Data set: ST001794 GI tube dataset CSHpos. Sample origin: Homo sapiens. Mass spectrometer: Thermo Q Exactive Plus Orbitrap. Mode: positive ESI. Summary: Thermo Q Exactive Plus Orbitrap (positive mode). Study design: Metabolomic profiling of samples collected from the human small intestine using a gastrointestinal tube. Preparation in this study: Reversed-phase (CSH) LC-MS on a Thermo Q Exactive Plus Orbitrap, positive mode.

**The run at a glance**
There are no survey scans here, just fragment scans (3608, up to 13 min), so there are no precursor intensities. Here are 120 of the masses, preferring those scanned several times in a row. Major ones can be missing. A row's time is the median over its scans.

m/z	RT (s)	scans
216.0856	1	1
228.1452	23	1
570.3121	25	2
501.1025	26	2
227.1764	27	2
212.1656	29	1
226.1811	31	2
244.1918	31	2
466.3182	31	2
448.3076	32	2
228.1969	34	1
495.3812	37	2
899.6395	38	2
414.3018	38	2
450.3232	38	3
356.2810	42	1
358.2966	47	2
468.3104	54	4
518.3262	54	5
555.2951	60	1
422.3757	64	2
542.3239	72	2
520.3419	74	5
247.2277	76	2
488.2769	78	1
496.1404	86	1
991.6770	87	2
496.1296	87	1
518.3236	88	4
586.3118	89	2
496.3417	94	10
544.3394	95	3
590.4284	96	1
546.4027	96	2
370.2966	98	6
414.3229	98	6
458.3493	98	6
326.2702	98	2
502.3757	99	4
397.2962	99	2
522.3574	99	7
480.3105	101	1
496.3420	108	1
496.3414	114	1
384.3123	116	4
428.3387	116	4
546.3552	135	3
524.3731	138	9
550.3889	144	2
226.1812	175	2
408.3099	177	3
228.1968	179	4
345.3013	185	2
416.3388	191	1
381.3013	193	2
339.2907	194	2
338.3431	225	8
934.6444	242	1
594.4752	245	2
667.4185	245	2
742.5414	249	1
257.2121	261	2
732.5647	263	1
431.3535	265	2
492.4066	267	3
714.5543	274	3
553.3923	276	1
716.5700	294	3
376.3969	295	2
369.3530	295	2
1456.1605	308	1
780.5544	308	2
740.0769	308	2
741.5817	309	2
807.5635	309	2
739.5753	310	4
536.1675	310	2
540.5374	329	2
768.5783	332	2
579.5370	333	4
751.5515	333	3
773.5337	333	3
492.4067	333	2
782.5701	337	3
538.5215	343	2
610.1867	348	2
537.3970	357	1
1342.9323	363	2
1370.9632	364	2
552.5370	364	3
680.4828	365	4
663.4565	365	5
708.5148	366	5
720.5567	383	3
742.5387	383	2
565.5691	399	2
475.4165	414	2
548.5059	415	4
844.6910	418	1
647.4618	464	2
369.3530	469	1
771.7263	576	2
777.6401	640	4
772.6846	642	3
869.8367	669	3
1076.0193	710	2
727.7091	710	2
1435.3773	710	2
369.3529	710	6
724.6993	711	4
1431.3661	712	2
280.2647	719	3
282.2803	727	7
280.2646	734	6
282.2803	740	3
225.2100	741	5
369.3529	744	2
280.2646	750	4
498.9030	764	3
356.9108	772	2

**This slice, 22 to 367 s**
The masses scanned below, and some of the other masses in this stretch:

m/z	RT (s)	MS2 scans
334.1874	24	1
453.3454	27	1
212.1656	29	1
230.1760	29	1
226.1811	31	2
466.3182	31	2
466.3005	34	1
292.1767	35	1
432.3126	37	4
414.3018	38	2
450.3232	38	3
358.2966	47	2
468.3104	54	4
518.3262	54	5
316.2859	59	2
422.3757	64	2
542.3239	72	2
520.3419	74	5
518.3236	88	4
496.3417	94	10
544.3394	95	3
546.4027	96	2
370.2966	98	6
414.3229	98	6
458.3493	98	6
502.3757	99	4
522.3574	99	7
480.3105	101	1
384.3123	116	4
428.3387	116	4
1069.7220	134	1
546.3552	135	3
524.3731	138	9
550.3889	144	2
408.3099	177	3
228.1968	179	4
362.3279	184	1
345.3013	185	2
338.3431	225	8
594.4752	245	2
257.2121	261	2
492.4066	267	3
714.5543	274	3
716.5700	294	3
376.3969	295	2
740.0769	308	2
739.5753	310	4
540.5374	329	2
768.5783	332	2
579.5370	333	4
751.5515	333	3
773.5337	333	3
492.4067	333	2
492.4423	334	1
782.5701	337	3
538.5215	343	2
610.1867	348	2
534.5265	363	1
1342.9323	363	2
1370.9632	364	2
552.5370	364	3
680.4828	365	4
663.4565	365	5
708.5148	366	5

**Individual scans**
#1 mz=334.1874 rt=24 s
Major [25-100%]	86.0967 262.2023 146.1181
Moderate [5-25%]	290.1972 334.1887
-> Tentative composition C15H28NO7+. Confidence 0.89.
Peak formulas, by exact mass: 86.0967: C5H12N+ | 146.1181: C7H16NO2+ | 262.2023: C13H28NO4+ | 290.1972: C14H28NO5+ | 334.1887: precursor

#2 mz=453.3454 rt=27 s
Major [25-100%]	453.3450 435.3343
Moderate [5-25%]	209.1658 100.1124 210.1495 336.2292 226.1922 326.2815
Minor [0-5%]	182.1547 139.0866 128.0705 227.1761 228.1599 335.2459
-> Composition C24H45N4O4+; not identified further. Confidence 1.00. Likely class: Lactams.
Peak formulas, by exact mass: 100.1124: C6H14N+ | 128.0705: C6H10NO2+ | 139.0866: C7H11N2O+ | 182.1547: C11H20NO+ | 209.1658: C12H21N2O+ | 210.1495: C12H20NO2+ | 226.1922: C12H24N3O+ | 227.1761: C12H23N2O2+ | 228.1599: C12H22NO3+ | 326.2815: C18H36N3O2+ | 335.2459: C18H31N4O2+ | 336.2292: C18H30N3O3+ | 435.3343: C24H43N4O3+ | 453.3450: precursor

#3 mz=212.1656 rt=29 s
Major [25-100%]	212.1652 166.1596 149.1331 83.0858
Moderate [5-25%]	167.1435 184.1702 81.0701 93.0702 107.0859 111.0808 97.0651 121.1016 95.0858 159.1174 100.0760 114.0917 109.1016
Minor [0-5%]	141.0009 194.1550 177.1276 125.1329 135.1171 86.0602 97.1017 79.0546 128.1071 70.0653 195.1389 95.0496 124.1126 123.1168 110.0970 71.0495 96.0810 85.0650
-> Composition C12H22NO2+; not identified further. Confidence 1.00.
Peak formulas, by exact mass: 70.0653: C4H8N+ | 71.0495: C4H7O+ | 79.0546: C6H7+ | 81.0701: C6H9+ | 83.0858: C6H11+ | 85.0650: C5H9O+ | 86.0602: C4H8NO+ | 93.0702: C7H9+ | 95.0496: C6H7O+ | 95.0858: C7H11+ | 96.0810: C6H10N+ | 97.0651: C6H9O+ | 97.1017: C7H13+ | 100.0760: C5H10NO+ | 107.0859: C8H11+ | 109.1016: C8H13+ | 110.0970: C7H12N+ | 111.0808: C7H11O+ | 114.0917: C6H12NO+ | 121.1016: C9H13+ | 123.1168: C9H15+ | 124.1126: C8H14N+ | 125.1329: C9H17+ | 128.1071: C7H14NO+ | 135.1171: C10H15+ | 149.1331: C11H17+ | 159.1174: C12H15+ | 166.1596: C11H20N+ | 167.1435: C11H19O+ | 177.1276: C12H17O+ | 184.1702: C11H22NO+ | 194.1550: C12H20NO+ | 195.1389: C12H19O2+ | 212.1652: precursor

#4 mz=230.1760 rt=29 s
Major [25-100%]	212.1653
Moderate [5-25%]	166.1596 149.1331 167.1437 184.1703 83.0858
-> Ion C12H24NO3+, likely [M+H]+ of C12H23NO3; structure open. Confidence 0.98. Likely class: Fatty Acyls.
Peak formulas, by exact mass: 83.0858: C6H11+ | 149.1331: C11H17+ | 166.1596: C11H20N+ | 167.1437: C11H19O+ | 184.1703: C11H22NO+ | 212.1653: C12H22NO2+
Chance of each structure for C12H23NO3 [M+H]+: 12-amino-12-oxododecanoic acid, NC(=O)CCCCCCCCCCC(=O)O (in silico): 0.21 | none of these: 0.79

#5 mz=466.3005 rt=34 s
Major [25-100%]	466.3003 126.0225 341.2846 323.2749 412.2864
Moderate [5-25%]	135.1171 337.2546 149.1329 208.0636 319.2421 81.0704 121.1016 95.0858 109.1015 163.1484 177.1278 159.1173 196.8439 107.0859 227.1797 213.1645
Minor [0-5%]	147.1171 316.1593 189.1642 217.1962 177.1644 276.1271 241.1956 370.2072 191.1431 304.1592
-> Level 2: Taurolithocholic acid | C26H45NO5S | [M+H-H2O]+ | C1CC2CC(O)CCC2(C)C2CCC3(C)C(C(C)CCC(O)=NCCS(=O)(=O)O)CCC3C12. Compound class: Lipids and lipid-like molecules / Steroids and steroid derivatives.
Peak formulas, by exact mass: 81.0704: C6H9+ | 95.0858: C7H11+ | 107.0859: C8H11+ | 109.1015: C8H13+ | 121.1016: C9H13+ | 126.0225: C2H8NO3S+ | 135.1171: C10H15+ | 147.1171: C11H15+ | 149.1329: C11H17+ | 159.1173: C12H15+ | 163.1484: C12H19+ | 177.1278: C12H17O+ | 177.1644: C13H21+ | 189.1642: C14H21+ | 191.1431: C13H19O+ | 208.0636: C7H14NO4S+ (*C(C)CCC(O)=NCCS(=O)(=O)O) | 213.1645: C16H21+ | 217.1962: C16H25+ | 227.1797: C17H23+ | 241.1956: C18H25+ | 276.1271: C12H22NO4S+ | 316.1593: C15H26NO4S+ | 323.2749: C24H35+ | 341.2846: C24H37O+ | 466.3003: precursor

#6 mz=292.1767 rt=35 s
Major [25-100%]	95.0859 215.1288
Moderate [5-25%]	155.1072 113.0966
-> Ion C13H26NO6+, likely [M+NH4]+ of C13H22O6; structure open. Confidence 1.00. Likely class: Carboxylic acids and derivatives.
Peak formulas, by exact mass: 95.0859: C7H11+ | 113.0966: C7H13O+ | 155.1072: C9H15O2+ | 215.1288: C11H19O4+

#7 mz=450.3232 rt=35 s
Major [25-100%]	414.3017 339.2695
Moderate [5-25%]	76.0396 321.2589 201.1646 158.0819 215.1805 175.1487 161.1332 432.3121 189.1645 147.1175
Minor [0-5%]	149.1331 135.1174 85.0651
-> [M+H]+, C26H43NO5, CC(CCC(=O)NCC(=O)O)C1CCC2C3C(O)CC4CC(O)CCC4(C)C3CCC12C, Glycoursodeoxycholic acid [level 2] Alternative with the same formula: glycodeoxycholic acid (CC(CCC(=O)NCC(=O)O)C1CCC2C3CCC4CC(O)CCC4(C)C3CC(O)C12C). Belongs to Lipids and lipid-like molecules / Steroids and steroid derivatives.
Peak formulas, by exact mass: 76.0396: C2H6NO2+ | 85.0651: C5H9O+ | 135.1174: C10H15+ | 147.1175: C11H15+ | 149.1331: C11H17+ | 158.0819: C7H12NO3+ | 161.1332: C12H17+ | 175.1487: C13H19+ | 189.1645: C14H21+ | 201.1646: C15H21+ | 215.1805: C16H23+ | 321.2589: C24H33+ | 339.2695: C24H35O+ | 414.3017: C26H40NO3+ | 432.3121: C26H42NO4+

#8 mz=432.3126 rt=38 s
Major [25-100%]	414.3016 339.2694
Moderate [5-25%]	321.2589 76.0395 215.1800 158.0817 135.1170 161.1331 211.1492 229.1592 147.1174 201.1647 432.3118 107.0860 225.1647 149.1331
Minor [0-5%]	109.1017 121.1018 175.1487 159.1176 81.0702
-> Comes out with scan 7, and together they fit one molecule, C26H43NO5, as [M+H]+ there and [M+H-H2O]+ here. That would make the ion C26H42NO4+.
Peak formulas, by exact mass: 76.0395: C2H6NO2+ | 81.0702: C6H9+ | 107.0860: C8H11+ | 109.1017: C8H13+ | 121.1018: C9H13+ | 135.1170: C10H15+ | 147.1174: C11H15+ | 149.1331: C11H17+ | 158.0817: C7H12NO3+ | 159.1176: C12H15+ | 161.1331: C12H17+ | 175.1487: C13H19+ | 201.1647: C15H21+ | 211.1492: C16H19+ | 215.1800: C16H23+ | 225.1647: C17H21+ | 229.1592: C16H21O+ | 321.2589: C24H33+ | 339.2694: C24H35O+ | 414.3016: C26H40NO3+ | 432.3118: precursor

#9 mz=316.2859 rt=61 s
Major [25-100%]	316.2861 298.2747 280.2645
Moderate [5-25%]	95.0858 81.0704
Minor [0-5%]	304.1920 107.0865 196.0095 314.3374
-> Composition C18H38NO3+; not identified further. Confidence 0.99.
Peak formulas, by exact mass: 81.0704: C6H9+ | 95.0858: C7H11+ | 107.0865: C8H11+ | 280.2645: C18H34NO+ | 298.2747: C18H36NO2+ | 316.2861: precursor
Chance of each structure for C18H37NO3 [M+H]+: Prosopine, CC(O)CCCCCCCCCCC1CCC(O)C(CO)N1: 0.11 | CC1NC(CCCCCCCCCCC(O)CO)CCC1O: 0.04 | 16-(2-hydroxyethylamino)hexadecanoic acid, O=C(O)CCCCCCCCCCCCCCCNCCO: 0.04 | none of these: 0.81

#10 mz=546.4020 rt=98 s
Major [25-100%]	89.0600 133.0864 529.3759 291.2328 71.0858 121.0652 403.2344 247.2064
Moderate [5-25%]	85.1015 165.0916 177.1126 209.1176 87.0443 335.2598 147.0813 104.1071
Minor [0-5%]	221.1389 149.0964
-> Composition C29H56NO8+; not identified further. Confidence 1.00. Likely class: Benzene and substituted derivatives.
Peak formulas, by exact mass: 71.0858: C5H11+ | 85.1015: C6H13+ | 87.0443: C4H7O2+ | 121.0652: C8H9O+ | 147.0813: C10H11O+ | 149.0964: C10H13O+ | 165.0916: C10H13O2+ | 209.1176: C12H17O3+ | 247.2064: C17H27O+ | 291.2328: C19H31O2+ | 403.2344: C20H35O8+ | 529.3759: C29H53O8+

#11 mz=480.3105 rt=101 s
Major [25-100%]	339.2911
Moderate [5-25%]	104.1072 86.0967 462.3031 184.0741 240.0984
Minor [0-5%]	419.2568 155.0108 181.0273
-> Composition C23H47NO7P+; not identified further. Confidence 1.00. Likely class: Glycerophospholipids.
Peak formulas, by exact mass: 86.0967: C5H12N+ | 104.1072: C5H14NO+ | 155.0108: C3H8O5P+ | 181.0273: C5H10O5P+ | 184.0741: C5H15NO4P+ | 339.2911: C21H39O3+ | 419.2568: C21H40O6P+

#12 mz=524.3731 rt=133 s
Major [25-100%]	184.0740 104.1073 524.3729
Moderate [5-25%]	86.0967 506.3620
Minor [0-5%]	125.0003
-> [M+H]+ of LPC 18:0, C26H54NO7P (rule-based lipid annotation).
Peak formulas, by exact mass: 86.0967: C5H12N+ | 104.1073: C5H14NO+ | 125.0003: C2H6O4P+ | 184.0740: C5H15NO4P+ | 506.3620: C26H53NO6P+ | 524.3729: precursor

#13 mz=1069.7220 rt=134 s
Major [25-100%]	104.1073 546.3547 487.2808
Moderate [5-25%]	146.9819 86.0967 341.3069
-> Appears at about the same time as scan 12, and together they fit one molecule, C26H54NO7P, as [M+H]+ there and [2M+Na]+ here. So this ion is probably C52H108N2NaO14P2+.
Peak formulas, by exact mass: 86.0967: C5H12N+ | 104.1073: C5H14NO+ | 146.9819: C2H5NaO4P+

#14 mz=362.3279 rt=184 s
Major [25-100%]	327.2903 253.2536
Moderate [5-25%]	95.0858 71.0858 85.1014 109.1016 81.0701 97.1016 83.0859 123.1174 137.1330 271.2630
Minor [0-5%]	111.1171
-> C20H40O4, [M+NH4]+: MG 17:0 or an isomer (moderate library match). Branching and the place of the chain on the backbone are not determined. Belongs to monoacylglycerol.
Peak formulas, by exact mass: 71.0858: C5H11+ | 81.0701: C6H9+ | 83.0859: C6H11+ | 85.1014: C6H13+ | 95.0858: C7H11+ | 123.1174: C9H15+ | 327.2903: C20H39O3+

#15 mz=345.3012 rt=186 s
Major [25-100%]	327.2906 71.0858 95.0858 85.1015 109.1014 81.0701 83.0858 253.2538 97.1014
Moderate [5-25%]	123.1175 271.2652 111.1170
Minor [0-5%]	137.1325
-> Appears at about the same time as scan 14, and together they fit one molecule, C20H40O4, as [M+NH4]+ there and [M+H]+ here. Probably MG 17:0, C20H40O4, as [M+H]+. Confidence 0.76.
Peak formulas, by exact mass: 71.0858: C5H11+ | 81.0701: C6H9+ | 83.0858: C6H11+ | 85.1015: C6H13+ | 95.0858: C7H11+ | 97.1014: C7H13+ | 109.1014: C8H13+ | 111.1170: C8H15+ | 123.1175: C9H15+ | 137.1325: C10H17+ | 253.2538: C17H33O+ | 327.2906: C20H39O3+

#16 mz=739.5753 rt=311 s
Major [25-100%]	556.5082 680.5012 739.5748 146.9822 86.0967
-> Ion C40H81N2NaO6P+, likely [M+Na]+ of C40H81N2O6P; structure open. Confidence 0.98. Likely class: Sphingolipids.
Peak formulas, by exact mass: 86.0967: C5H12N+ | 146.9822: C2H5NaO4P+ | 556.5082: C35H67NNaO2+ | 680.5012: C37H72NNaO6P+ | 739.5748: precursor

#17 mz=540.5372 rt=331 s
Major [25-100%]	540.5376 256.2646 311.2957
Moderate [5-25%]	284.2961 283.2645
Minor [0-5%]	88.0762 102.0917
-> Composition C34H70NO3+; not identified further. Confidence 0.99.
Peak formulas, by exact mass: 88.0762: C4H10NO+ | 102.0917: C5H12NO+ | 256.2646: C16H34NO+ | 283.2645: C18H35O2+ | 284.2961: C18H38NO+ | 311.2957: C20H39O2+ | 540.5376: precursor

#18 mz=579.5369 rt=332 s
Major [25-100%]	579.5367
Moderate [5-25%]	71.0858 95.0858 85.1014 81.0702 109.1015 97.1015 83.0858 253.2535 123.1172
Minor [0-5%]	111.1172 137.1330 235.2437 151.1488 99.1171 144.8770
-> Composition C37H71O4+; not identified further. Confidence 0.99. Likely class: Glycerolipids.
Peak formulas, by exact mass: 71.0858: C5H11+ | 81.0702: C6H9+ | 83.0858: C6H11+ | 85.1014: C6H13+ | 95.0858: C7H11+ | 97.1015: C7H13+ | 99.1171: C7H15+ | 109.1015: C8H13+ | 111.1172: C8H15+ | 123.1172: C9H15+ | 137.1330: C10H17+ | 151.1488: C11H19+ | 235.2437: C17H31+ | 253.2535: C17H33O+ | 579.5367: precursor

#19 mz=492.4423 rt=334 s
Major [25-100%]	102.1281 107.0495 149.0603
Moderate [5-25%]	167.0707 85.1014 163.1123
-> Composition C31H58NO3+; not identified further. Confidence 0.94. Likely class: Fatty Acyls.
Peak formulas, by exact mass: 85.1014: C6H13+ | 107.0495: C7H7O+ | 149.0603: C9H9O2+ | 163.1123: C11H15O+ | 167.0707: C9H11O3+

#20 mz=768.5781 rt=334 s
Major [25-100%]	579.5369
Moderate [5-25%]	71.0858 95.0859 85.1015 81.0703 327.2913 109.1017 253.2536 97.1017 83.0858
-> phosphatidylglycerol (or its isomer BMP); PG 34:0; C40H79O10P; [M+NH4]+.
Peak formulas, by exact mass: 71.0858: C5H11+ | 81.0703: C6H9+ | 83.0858: C6H11+ | 85.1015: C6H13+ | 95.0859: C7H11+ | 97.1017: C7H13+ | 109.1017: C8H13+ | 253.2536: C17H33O+ | 327.2913: C20H39O3+ | 579.5369: C37H71O4+

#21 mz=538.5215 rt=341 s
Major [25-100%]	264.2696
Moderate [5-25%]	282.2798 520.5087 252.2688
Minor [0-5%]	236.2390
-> ceramide; Cer 18:1;O2/16:0; C34H67NO3; [M+H]+. Double-bond positions are not determined.
Peak formulas, by exact mass: 236.2390: C16H30N+ | 252.2688: C17H34N+ | 264.2696: C18H34N+ | 282.2798: C18H36NO+

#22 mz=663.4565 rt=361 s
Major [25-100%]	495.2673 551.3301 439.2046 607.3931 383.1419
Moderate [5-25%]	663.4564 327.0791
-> Neutral formula C42H63O4P ([M+H]+); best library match Tris(2,4-di-tert-butylphenyl)phosphate, SMILES CC(C)(C)c1cc(C(C)(C)C)ccc1OP(=O)(Oc1ccc(C(C)(C)C)cc1C(C)(C)C)Oc1ccc(C(C)(C)C)cc1C(C)(C)C. (Organic phosphoric acids and derivatives).
Peak formulas, by exact mass: 383.1419: C22H24O4P+ | 439.2046: C26H32O4P+ | 495.2673: C30H40O4P+ | 551.3301: C34H48O4P+ | 607.3931: C38H56O4P+ | 663.4564: precursor

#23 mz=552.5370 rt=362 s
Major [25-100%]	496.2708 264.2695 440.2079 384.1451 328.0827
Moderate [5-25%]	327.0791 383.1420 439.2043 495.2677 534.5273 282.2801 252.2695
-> Lipid: Cer 18:1;O2/17:0 (C35H69NO3, [M+H]+). Double-bond positions are not determined.
Peak formulas, by exact mass: 252.2695: C17H34N+ | 264.2695: C18H34N+ | 282.2801: C18H36NO+ | 534.5273: C35H68NO2+

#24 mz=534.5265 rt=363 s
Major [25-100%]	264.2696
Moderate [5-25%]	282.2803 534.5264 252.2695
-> Comes out with scan 23, and the two masses fit one molecule, C35H69NO3, as [M+H]+ there and [M+H-H2O]+ here. Fragments are those of a ceramide. Mass fits Cer 18:1;O2/17:0, C35H69NO3, as [M+H-H2O]+. Double-bond positions are not determined.
Peak formulas, by exact mass: 252.2695: C17H34N+ | 264.2696: C18H34N+ | 282.2803: C18H36NO+ | 534.5264: precursor

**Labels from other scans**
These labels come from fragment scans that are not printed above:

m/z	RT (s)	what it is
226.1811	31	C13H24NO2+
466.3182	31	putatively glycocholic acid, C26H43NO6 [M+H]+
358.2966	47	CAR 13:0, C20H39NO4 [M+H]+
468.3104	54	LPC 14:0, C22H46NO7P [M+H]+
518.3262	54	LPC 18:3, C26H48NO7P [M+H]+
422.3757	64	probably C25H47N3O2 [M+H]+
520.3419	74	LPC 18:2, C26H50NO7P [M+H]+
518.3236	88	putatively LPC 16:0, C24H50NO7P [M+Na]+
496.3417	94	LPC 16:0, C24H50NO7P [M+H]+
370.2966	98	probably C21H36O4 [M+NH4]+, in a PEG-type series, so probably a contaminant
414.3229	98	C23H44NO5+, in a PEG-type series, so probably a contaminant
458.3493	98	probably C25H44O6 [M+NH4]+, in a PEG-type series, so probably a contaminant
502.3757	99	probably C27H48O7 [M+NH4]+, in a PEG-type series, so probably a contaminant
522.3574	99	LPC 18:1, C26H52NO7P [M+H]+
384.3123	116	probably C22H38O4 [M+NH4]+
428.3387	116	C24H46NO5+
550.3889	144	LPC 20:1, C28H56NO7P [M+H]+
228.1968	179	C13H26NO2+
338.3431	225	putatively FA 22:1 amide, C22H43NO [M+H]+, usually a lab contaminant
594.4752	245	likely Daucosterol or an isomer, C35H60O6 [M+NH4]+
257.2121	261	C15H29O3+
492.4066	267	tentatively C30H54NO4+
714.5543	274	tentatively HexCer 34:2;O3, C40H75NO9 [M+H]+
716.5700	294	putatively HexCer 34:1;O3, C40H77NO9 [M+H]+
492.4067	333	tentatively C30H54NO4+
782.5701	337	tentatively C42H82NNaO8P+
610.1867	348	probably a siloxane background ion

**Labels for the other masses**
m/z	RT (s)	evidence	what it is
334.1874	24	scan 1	tentatively C15H28NO7+
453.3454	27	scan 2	C24H45N4O4+
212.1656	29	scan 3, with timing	probably [M+H-H2O]+ of the molecule that gives 230.1760 (C12H23NO3)
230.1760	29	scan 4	probably C12H23NO3 [M+H]+
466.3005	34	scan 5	putatively Taurolithocholic acid, C26H45NO5S [M+H-H2O]+
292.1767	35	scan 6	probably C13H22O6 [M+NH4]+
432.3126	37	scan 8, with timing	probably [M+H-H2O]+ of the molecule that gives 450.3232 (putatively Glycoursodeoxycholic acid or an isomer)
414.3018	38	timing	probably [M+H-2H2O]+ of the molecule that gives 450.3232 (putatively Glycoursodeoxycholic acid or an isomer)
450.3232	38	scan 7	putatively Glycoursodeoxycholic acid or an isomer, C26H43NO5 [M+H]+
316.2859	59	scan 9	C18H38NO3+
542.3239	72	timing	probably [M+Na]+ of the molecule that gives 520.3419 (LPC 18:2)
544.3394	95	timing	probably [M+Na]+ of the molecule that gives 522.3574 (LPC 18:1)
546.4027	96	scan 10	C29H56NO8+, in a PEG-type series, so probably a contaminant
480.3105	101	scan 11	C23H47NO7P+
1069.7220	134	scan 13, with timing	probably [2M+Na]+ of the molecule that gives 524.3731 (LPC 18:0)
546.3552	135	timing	probably [M+Na]+ of the molecule that gives 524.3731 (LPC 18:0)
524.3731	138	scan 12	LPC 18:0, C26H54NO7P [M+H]+
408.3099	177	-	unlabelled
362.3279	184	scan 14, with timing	probably [M+NH4]+ of the molecule that gives 345.3013 (likely MG 17:0)
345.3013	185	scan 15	likely MG 17:0, C20H40O4 [M+H]+
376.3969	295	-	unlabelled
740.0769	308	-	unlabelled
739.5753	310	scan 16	probably C40H81N2O6P [M+Na]+
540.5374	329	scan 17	C34H70NO3+
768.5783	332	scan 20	PG 34:0 or its isomer BMP, C40H79O10P [M+NH4]+
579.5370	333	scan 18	C37H71O4+
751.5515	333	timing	probably [M+H]+ of the molecule that gives 768.5783 (PG 34:0 or its isomer BMP)
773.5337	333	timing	probably [M+Na]+ of the molecule that gives 768.5783 (PG 34:0 or its isomer BMP)
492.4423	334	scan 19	C31H58NO3+
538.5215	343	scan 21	Cer 18:1;O2/16:0, C34H67NO3 [M+H]+
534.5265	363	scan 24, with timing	probably [M+H-H2O]+ of the molecule that gives 552.5370 (Cer 18:1;O2/17:0)
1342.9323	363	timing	probably [2M+NH4]+ of the molecule that gives 663.4565 (putatively Tris(2,4-di-tert-butylphenyl)phosphate), usually a lab contaminant
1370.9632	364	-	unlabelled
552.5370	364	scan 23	Cer 18:1;O2/17:0, C35H69NO3 [M+H]+
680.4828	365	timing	probably [M+NH4]+ of the molecule that gives 663.4565 (putatively Tris(2,4-di-tert-butylphenyl)phosphate), usually a lab contaminant
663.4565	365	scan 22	putatively Tris(2,4-di-tert-butylphenyl)phosphate, C42H63O4P [M+H]+, usually a lab contaminant
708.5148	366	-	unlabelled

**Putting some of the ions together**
- At 29 s, 2 masses probably come from one molecule, C12H23NO3: 230.1760 [M+H]+ and 212.1656 [M+H-H2O]+.
- At 38 s, 3 masses probably come from one molecule, putatively Glycoursodeoxycholic acid or an isomer (C26H43NO5): 450.3232 [M+H]+, 432.3126 [M+H-H2O]+ and 414.3018 [M+H-2H2O]+.
- At 74 s, 2 masses probably come from one molecule, LPC 18:2 (C26H50NO7P): 520.3419 [M+H]+ and 542.3239 [M+Na]+.
- At 99 s, 2 masses probably come from one molecule, LPC 18:1 (C26H52NO7P): 522.3574 [M+H]+ and 544.3394 [M+Na]+.
- At 138 s, 3 masses probably come from one molecule, LPC 18:0 (C26H54NO7P): 524.3731 [M+H]+, 546.3552 [M+Na]+ and 1069.7220 [2M+Na]+.
- At 185 s, 2 masses probably come from one molecule, likely MG 17:0 (C20H40O4): 345.3013 [M+H]+ and 362.3279 [M+NH4]+.
- At 332 s, 3 masses probably come from one molecule, PG 34:0 or its isomer BMP (C40H79O10P): 768.5783 [M+NH4]+, 751.5515 [M+H]+ and 773.5337 [M+Na]+.
- At 364 s, 2 masses probably come from one molecule, Cer 18:1;O2/17:0 (C35H69NO3): 552.5370 [M+H]+ and 534.5265 [M+H-H2O]+.
- At 365 s, 3 masses probably come from one molecule, putatively Tris(2,4-di-tert-butylphenyl)phosphate (C42H63O4P), usually a lab contaminant: 663.4565 [M+H]+, 680.4828 [M+NH4]+ and 1342.9323 [2M+NH4]+.